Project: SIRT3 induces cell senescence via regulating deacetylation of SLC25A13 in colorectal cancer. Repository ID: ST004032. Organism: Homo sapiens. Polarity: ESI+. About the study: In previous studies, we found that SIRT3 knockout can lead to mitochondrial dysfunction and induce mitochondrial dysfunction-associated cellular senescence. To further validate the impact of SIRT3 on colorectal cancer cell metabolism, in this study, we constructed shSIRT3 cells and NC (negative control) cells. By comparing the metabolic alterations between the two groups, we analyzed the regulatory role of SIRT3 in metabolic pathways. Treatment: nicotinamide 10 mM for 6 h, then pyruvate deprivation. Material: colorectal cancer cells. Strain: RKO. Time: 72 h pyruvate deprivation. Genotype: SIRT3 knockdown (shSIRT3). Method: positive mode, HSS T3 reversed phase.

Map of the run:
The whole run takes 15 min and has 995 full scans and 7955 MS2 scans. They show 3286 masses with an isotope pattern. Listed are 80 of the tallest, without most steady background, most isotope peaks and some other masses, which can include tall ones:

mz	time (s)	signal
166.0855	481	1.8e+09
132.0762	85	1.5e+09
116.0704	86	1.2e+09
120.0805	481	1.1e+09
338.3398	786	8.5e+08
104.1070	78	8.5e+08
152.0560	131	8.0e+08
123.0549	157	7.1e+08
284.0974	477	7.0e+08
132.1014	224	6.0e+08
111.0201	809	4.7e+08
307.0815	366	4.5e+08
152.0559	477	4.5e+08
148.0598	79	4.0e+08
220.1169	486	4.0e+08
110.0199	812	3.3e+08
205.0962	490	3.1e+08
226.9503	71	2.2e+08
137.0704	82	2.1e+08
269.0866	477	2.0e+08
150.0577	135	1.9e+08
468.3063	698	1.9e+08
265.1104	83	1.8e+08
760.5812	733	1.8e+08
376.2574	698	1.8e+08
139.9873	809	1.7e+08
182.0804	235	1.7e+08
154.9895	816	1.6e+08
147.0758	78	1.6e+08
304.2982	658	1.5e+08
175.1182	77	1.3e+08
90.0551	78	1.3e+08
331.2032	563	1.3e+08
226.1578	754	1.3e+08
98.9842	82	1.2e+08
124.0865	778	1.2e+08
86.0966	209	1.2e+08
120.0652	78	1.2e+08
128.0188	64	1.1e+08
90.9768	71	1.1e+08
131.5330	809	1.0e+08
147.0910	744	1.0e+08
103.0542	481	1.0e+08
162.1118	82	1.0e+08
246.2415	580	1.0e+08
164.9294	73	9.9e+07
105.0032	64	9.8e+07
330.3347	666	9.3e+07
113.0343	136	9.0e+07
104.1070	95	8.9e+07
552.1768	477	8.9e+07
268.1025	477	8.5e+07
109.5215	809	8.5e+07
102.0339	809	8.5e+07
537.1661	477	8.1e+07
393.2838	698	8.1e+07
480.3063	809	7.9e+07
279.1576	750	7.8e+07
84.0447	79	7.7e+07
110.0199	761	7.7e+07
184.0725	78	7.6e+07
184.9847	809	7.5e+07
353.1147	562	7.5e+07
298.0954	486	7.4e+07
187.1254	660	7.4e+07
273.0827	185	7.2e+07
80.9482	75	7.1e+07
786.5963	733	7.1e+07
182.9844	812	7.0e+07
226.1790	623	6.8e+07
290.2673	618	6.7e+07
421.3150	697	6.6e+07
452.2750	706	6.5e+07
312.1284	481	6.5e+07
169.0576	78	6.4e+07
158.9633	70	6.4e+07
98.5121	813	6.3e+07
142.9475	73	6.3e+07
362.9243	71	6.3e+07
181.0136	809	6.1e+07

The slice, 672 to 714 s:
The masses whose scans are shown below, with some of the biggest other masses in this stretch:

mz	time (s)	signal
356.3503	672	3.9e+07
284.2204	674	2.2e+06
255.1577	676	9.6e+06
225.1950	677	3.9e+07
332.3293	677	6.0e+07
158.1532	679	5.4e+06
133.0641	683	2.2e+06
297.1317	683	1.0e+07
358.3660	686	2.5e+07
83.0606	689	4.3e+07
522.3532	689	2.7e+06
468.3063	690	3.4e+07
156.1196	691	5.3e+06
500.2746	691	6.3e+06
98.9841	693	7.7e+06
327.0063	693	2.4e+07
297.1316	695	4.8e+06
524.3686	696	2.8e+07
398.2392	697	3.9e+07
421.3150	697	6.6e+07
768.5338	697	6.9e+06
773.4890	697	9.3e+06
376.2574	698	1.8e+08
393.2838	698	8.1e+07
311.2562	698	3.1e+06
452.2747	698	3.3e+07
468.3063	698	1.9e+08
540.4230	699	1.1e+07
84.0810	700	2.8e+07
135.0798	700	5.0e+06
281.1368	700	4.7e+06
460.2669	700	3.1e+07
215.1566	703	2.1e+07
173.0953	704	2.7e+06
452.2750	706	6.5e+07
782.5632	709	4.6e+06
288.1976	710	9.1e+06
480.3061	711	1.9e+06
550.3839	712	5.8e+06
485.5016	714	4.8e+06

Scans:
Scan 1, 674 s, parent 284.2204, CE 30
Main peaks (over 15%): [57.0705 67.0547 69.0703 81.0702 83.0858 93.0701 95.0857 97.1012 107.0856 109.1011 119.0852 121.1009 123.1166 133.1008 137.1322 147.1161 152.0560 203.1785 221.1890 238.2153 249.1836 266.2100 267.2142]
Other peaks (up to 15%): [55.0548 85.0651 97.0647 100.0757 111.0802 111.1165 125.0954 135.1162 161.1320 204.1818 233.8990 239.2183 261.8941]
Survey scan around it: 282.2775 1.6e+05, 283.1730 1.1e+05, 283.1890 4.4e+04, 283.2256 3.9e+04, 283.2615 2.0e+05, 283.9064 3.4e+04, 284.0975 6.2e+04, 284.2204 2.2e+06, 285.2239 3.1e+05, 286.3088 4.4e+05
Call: Ion formula C16H30NO3+; adduct and structure open.
Peak assignments:
  m/z 55.0548 C4H7+
  m/z 57.0705 C4H9+
  m/z 67.0547 C5H7+
  m/z 69.0703 C5H9+
  m/z 81.0702 C6H9+
  m/z 83.0858 C6H11+
  m/z 85.0651 C5H9O+
  m/z 93.0701 C7H9+
  m/z 95.0857 C7H11+
  m/z 97.0647 C6H9O+
  m/z 97.1012 C7H13+
  m/z 100.0757 C5H10NO+
  m/z 107.0856 C8H11+
  m/z 109.1011 C8H13+
  m/z 111.0802 C7H11O+
  m/z 111.1165 C8H15+
  m/z 119.0852 C9H11+
  m/z 121.1009 C9H13+
  m/z 123.1166 C9H15+
  m/z 125.0954 C8H13O+
  m/z 133.1008 C10H13+
  m/z 135.1162 C10H15+
  m/z 137.1322 C10H17+
  m/z 147.1161 C11H15+
  m/z 203.1785 C15H23+
  m/z 221.1890 C15H25O+ (loss of CH5NO2)
  m/z 238.2153 C15H28NO+ (loss of CH2O2)

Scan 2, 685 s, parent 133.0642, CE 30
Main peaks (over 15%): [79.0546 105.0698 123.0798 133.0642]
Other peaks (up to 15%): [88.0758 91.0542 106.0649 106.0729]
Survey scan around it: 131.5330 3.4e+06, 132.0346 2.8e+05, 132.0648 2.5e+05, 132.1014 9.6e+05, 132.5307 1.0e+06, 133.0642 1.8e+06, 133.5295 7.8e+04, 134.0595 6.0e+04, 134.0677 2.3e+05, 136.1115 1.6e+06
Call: Tentative composition C9H9O+. This spectrum alone may not be enough to confirm it.
Peak assignments:
  m/z 79.0546 C6H7+ (loss of C3H2O)
  m/z 91.0542 C7H7+ (loss of C2H2O)
  m/z 105.0698 C8H9+ (loss of CO)
  m/z 133.0642 precursor

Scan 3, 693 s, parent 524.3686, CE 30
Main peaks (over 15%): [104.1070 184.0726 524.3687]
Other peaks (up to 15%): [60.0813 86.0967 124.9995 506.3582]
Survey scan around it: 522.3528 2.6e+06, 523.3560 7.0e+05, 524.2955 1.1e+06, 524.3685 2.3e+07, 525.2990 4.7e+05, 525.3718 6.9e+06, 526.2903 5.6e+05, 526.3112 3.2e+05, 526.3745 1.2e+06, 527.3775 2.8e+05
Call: lysophosphatidylcholine; LPC 18:0; C26H54NO7P; [M+H]+. Branching and the place of the chain on the backbone are not determined.
Peak assignments:
  m/z 60.0813 C3H10N+
  m/z 86.0967 C5H12N+
  m/z 104.1070 C5H14NO+
  m/z 124.9995 C2H6O4P+
  m/z 184.0726 C5H15NO4P+
  m/z 506.3582 C26H53NO6P+ (loss of H2O)
  m/z 524.3687 precursor

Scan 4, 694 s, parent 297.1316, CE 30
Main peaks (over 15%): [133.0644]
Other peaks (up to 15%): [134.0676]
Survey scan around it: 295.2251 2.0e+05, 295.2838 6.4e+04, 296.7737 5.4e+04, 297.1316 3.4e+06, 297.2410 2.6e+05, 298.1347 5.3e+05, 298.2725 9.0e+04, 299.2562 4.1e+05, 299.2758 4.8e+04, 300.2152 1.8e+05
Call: C15H21O6+; most likely C15H20O6 as [M+H]+. No structure assigned.
Peak assignments:
  m/z 133.0644 C9H9O+

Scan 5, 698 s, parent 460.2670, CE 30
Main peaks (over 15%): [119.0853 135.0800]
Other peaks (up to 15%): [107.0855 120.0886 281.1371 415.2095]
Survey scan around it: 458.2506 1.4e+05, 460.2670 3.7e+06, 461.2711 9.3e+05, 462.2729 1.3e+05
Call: Precursor ion composition C26H38NO6+; no structure assigned.
Peak assignments:
  m/z 107.0855 C8H11+
  m/z 119.0853 C9H11+
  m/z 135.0800 C9H11O+
  m/z 281.1371 C15H21O5+
  m/z 415.2095 C24H31O6+ (loss of C2H7N)

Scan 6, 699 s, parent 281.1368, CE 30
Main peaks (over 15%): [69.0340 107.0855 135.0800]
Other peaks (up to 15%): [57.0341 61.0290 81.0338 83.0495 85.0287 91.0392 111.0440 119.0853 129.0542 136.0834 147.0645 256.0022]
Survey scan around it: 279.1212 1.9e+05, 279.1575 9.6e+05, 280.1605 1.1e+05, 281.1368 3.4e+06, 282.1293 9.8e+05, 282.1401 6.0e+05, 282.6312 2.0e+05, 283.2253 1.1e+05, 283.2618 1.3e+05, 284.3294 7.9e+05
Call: Ion formula C15H21O5+; adduct and structure open.
Peak assignments:
  m/z 57.0341 C3H5O+
  m/z 61.0290 C2H5O2+
  m/z 69.0340 C4H5O+
  m/z 81.0338 C5H5O+
  m/z 83.0495 C5H7O+
  m/z 85.0287 C4H5O2+
  m/z 91.0392 C3H7O3+
  m/z 107.0855 C8H11+
  m/z 111.0440 C6H7O2+
  m/z 119.0853 C9H11+
  m/z 129.0542 C6H9O3+
  m/z 135.0800 C9H11O+
  m/z 147.0645 C6H11O4+
Possible structures for C15H22O6 [M+H-H2O]+ (probability):
  Cc1ccc(C2OC(CO)C(O)C(C(O)CO)O2)cc1C 0.27
  Cc1ccc(C2OCC(O)C(C(O)C(O)CO)O2)cc1C 0.09
  Cc1ccc(C2OCC(O)C(C(O)C(O)CO)O2)c(C)c1 0.07
  not listed 0.57

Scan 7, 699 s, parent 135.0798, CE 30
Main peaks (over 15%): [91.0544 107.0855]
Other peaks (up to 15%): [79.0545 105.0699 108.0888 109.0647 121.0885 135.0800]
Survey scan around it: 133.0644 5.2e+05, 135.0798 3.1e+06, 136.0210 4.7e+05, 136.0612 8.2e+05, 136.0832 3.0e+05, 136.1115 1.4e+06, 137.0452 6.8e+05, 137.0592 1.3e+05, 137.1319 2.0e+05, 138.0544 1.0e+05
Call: Elutes with scan 5, whose fragments include this mass, so it may be a piece formed before the scan. Without that clue: Ion formula C9H11O+; adduct and structure open.
Peak assignments:
  m/z 79.0545 C6H7+ (loss of C3H4O)
  m/z 91.0544 C7H7+ (loss of C2H4O)
  m/z 105.0699 C8H9+ (loss of CH2O)
  m/z 107.0855 C8H11+ (loss of CO)
  m/z 109.0647 C7H9O+ (loss of C2H2)
  m/z 135.0800 precursor

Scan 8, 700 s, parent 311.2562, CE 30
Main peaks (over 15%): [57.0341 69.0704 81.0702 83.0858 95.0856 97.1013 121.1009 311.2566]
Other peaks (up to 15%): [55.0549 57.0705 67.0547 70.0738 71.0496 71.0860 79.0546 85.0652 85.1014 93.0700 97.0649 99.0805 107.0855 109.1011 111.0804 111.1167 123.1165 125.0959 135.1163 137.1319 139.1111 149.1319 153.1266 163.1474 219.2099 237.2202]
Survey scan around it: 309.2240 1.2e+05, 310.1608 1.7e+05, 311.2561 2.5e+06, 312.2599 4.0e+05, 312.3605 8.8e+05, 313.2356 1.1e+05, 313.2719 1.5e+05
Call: Ion formula C19H35O3+; adduct and structure open. May be an in-source fragment.
Peak assignments:
  m/z 55.0549 C4H7+
  m/z 57.0341 C3H5O+
  m/z 57.0705 C4H9+
  m/z 67.0547 C5H7+
  m/z 69.0704 C5H9+
  m/z 71.0496 C4H7O+
  m/z 71.0860 C5H11+
  m/z 79.0546 C6H7+
  m/z 81.0702 C6H9+
  m/z 83.0858 C6H11+
  m/z 85.0652 C5H9O+
  m/z 85.1014 C6H13+
  m/z 93.0700 C7H9+
  m/z 95.0856 C7H11+
  m/z 97.0649 C6H9O+
  m/z 97.1013 C7H13+
  m/z 99.0805 C6H11O+
  m/z 107.0855 C8H11+
  m/z 109.1011 C8H13+
  m/z 111.0804 C7H11O+
  m/z 111.1167 C8H15+
  m/z 121.1009 C9H13+
  m/z 123.1165 C9H15+
  m/z 125.0959 C8H13O+
  m/z 135.1163 C10H15+
  m/z 137.1319 C10H17+
  m/z 139.1111 C9H15O+
  m/z 149.1319 C11H17+
  m/z 153.1266 C10H17O+
  m/z 163.1474 C12H19+
  m/z 219.2099 C16H27+ (loss of C3H8O3)
  m/z 237.2202 C16H29O+ (loss of C3H6O2)
  m/z 311.2566 precursor

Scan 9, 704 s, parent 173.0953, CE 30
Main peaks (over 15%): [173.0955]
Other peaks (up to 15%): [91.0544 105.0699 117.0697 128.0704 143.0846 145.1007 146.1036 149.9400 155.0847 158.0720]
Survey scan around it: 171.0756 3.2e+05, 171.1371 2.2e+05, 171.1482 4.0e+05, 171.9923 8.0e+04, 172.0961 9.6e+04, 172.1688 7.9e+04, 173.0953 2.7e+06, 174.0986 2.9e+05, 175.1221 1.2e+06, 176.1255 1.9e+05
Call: Ion formula C12H13O+; adduct and structure open. May be an in-source fragment.
Peak assignments:
  m/z 91.0544 C7H7+ (loss of C5H6O)
  m/z 105.0699 C8H9+ (loss of C4H4O)
  m/z 117.0697 C9H9+ (loss of C3H4O)
  m/z 143.0846 C11H11+ (loss of CH2O)
  m/z 145.1007 C11H13+ (loss of CO)
  m/z 155.0847 C12H11+ (loss of H2O)
  m/z 158.0720 C11H10O+•
  m/z 173.0955 precursor

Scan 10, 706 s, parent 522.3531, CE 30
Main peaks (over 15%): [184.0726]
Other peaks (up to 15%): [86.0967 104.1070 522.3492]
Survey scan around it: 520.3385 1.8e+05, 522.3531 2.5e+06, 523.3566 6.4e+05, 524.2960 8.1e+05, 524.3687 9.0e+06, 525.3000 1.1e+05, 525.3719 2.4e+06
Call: Fragments are those of a lysophosphatidylcholine. Mass fits LPC 18:1, C26H52NO7P, as [M+H]+. Double-bond position and branching are not determined.
Peak assignments:
  m/z 86.0967 C5H12N+
  m/z 104.1070 C5H14NO+
  m/z 184.0726 C5H15NO4P+
  m/z 522.3492 precursor

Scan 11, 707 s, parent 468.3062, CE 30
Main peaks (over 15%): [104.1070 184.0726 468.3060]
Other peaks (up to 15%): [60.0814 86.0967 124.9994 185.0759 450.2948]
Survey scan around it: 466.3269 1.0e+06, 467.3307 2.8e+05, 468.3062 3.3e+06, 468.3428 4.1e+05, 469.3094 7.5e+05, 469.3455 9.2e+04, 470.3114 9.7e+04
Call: Lipid: LPC 14:0 (C22H46NO7P, [M+H]+).
Peak assignments:
  m/z 60.0814 C3H10N+
  m/z 86.0967 C5H12N+
  m/z 104.1070 C5H14NO+
  m/z 124.9994 C2H6O4P+
  m/z 184.0726 C5H15NO4P+
  m/z 468.3060 precursor

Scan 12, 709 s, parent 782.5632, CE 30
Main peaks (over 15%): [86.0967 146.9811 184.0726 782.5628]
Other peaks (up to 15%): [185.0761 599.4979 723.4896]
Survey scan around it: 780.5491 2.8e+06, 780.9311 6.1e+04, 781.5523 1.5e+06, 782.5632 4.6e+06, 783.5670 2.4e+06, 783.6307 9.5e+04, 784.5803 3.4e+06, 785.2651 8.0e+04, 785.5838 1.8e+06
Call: Ion formula C42H82NNaO8P+; adduct and structure open. Class: Glycerophospholipids.
Peak assignments:
  m/z 86.0967 C5H12N+
  m/z 146.9811 C2H5NaO4P+
  m/z 782.5628 precursor

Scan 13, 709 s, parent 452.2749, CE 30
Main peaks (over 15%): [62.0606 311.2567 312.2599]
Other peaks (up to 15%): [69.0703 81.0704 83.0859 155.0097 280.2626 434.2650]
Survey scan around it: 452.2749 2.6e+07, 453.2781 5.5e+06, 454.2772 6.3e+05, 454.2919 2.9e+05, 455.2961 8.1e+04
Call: [M+H]+ of LPE 16:1, C21H42NO7P (rule-based lipid annotation).
Peak assignments:
  m/z 62.0606 C2H8NO+
  m/z 69.0703 C5H9+
  m/z 81.0704 C6H9+
  m/z 83.0859 C6H11+
  m/z 155.0097 C3H8O5P+
  m/z 280.2626 C18H34NO+
  m/z 311.2567 C19H35O3+
  m/z 434.2650 C21H41NO6P+ (loss of H2O)

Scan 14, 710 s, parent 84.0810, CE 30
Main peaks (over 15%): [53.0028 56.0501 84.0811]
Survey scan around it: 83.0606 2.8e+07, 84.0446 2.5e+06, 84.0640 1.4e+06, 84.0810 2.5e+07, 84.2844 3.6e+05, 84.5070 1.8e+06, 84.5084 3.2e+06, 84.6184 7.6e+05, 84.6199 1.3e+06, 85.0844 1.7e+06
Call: Ion formula C5H10N+; adduct and structure open.
Peak assignments:
  m/z 56.0501 C3H6N+ (loss of C2H4)
  m/z 84.0811 precursor
Possible structures for C5H9N [M+H]+ (probability):
  Pentanenitrile, CCCCC#N 0.31
  2-methyl-3-methylideneazetidine, C=C1CNC1C 0.04
  not listed 0.65

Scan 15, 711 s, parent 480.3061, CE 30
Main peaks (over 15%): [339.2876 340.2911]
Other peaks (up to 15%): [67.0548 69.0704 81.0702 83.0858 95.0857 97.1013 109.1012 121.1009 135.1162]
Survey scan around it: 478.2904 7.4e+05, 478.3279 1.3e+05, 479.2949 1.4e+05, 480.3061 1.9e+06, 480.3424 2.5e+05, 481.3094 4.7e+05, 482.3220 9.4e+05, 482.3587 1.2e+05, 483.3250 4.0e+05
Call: Lipid: LPE 18:1 (C23H46NO7P, [M+H]+). The chain is known only by its carbons and double bonds.
Peak assignments:
  m/z 67.0548 C5H7+
  m/z 69.0704 C5H9+
  m/z 81.0702 C6H9+
  m/z 83.0858 C6H11+
  m/z 95.0857 C7H11+
  m/z 97.1013 C7H13+
  m/z 109.1012 C8H13+
  m/z 121.1009 C9H13+
  m/z 135.1162 C10H15+

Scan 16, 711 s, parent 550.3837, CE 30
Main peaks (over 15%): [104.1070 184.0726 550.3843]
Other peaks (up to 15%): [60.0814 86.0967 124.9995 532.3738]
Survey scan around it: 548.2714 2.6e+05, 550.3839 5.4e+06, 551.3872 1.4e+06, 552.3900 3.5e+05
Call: Fragments are those of a lysophosphatidylcholine. Mass fits LPC 20:1, C28H56NO7P, as [M+H]+. The chain is known only by its carbons and double bonds.
Peak assignments:
  m/z 60.0814 C3H10N+
  m/z 86.0967 C5H12N+
  m/z 104.1070 C5H14NO+
  m/z 124.9995 C2H6O4P+
  m/z 184.0726 C5H15NO4P+
  m/z 532.3738 C28H55NO6P+ (loss of H2O)
  m/z 550.3843 precursor

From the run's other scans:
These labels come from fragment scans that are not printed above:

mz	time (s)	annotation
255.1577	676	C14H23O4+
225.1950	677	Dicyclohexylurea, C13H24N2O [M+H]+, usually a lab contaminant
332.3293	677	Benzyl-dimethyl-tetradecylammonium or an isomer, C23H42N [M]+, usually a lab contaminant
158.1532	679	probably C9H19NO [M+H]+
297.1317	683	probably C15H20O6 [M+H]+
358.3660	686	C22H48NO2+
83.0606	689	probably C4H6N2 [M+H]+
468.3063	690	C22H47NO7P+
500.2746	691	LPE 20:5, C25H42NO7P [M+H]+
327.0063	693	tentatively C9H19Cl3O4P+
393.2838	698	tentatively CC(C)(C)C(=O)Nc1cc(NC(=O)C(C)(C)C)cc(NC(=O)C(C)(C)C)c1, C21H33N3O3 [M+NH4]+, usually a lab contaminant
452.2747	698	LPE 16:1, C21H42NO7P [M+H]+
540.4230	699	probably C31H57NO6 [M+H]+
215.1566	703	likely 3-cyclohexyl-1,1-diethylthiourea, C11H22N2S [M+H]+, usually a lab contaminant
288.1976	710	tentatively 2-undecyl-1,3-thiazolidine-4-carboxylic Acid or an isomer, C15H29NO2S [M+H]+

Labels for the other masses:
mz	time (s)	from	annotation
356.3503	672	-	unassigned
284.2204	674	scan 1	C16H30NO3+
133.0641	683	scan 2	tentatively C9H9O+
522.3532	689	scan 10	LPC 18:1, C26H52NO7P [M+H]+
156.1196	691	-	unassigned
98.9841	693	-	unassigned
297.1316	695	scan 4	probably C15H20O6 [M+H]+
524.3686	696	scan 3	LPC 18:0, C26H54NO7P [M+H]+
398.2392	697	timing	probably [M+Na]+ of the molecule that gives 393.2838 (C21H33N3O3), usually a lab contaminant
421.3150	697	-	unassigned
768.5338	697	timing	probably [2M+NH4]+ of the molecule that gives 393.2838 (C21H33N3O3), usually a lab contaminant
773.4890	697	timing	probably [2M+Na]+ of the molecule that gives 393.2838 (C21H33N3O3), usually a lab contaminant
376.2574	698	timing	probably [M+H]+ of the molecule that gives 393.2838 (C21H33N3O3), usually a lab contaminant
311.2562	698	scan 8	C19H35O3+
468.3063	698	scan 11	LPC 14:0, C22H46NO7P [M+H]+
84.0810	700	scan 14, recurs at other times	C5H10N+ (perhaps background, or a peak's tail)
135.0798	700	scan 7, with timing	C9H11O+, probably an in-source fragment of the molecule that gives 460.2669 (C26H38NO6+)
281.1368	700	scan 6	C15H21O5+
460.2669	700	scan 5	C26H38NO6+
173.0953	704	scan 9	C12H13O+
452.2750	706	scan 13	LPE 16:1, C21H42NO7P [M+H]+
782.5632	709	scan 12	C42H82NNaO8P+
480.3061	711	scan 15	LPE 18:1, C23H46NO7P [M+H]+
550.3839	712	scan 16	LPC 20:1, C28H56NO7P [M+H]+
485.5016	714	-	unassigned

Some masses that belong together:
- At 698 s, 5 masses probably come from one molecule, tentatively CC(C)(C)C(=O)Nc1cc(NC(=O)C(C)(C)C)cc(NC(=O)C(C)(C)C)c1 (C21H33N3O3), usually a lab contaminant: 393.2838 [M+NH4]+, 376.2574 [M+H]+, 398.2392 [M+Na]+, 773.4890 [2M+Na]+ and 768.5338 [2M+NH4]+.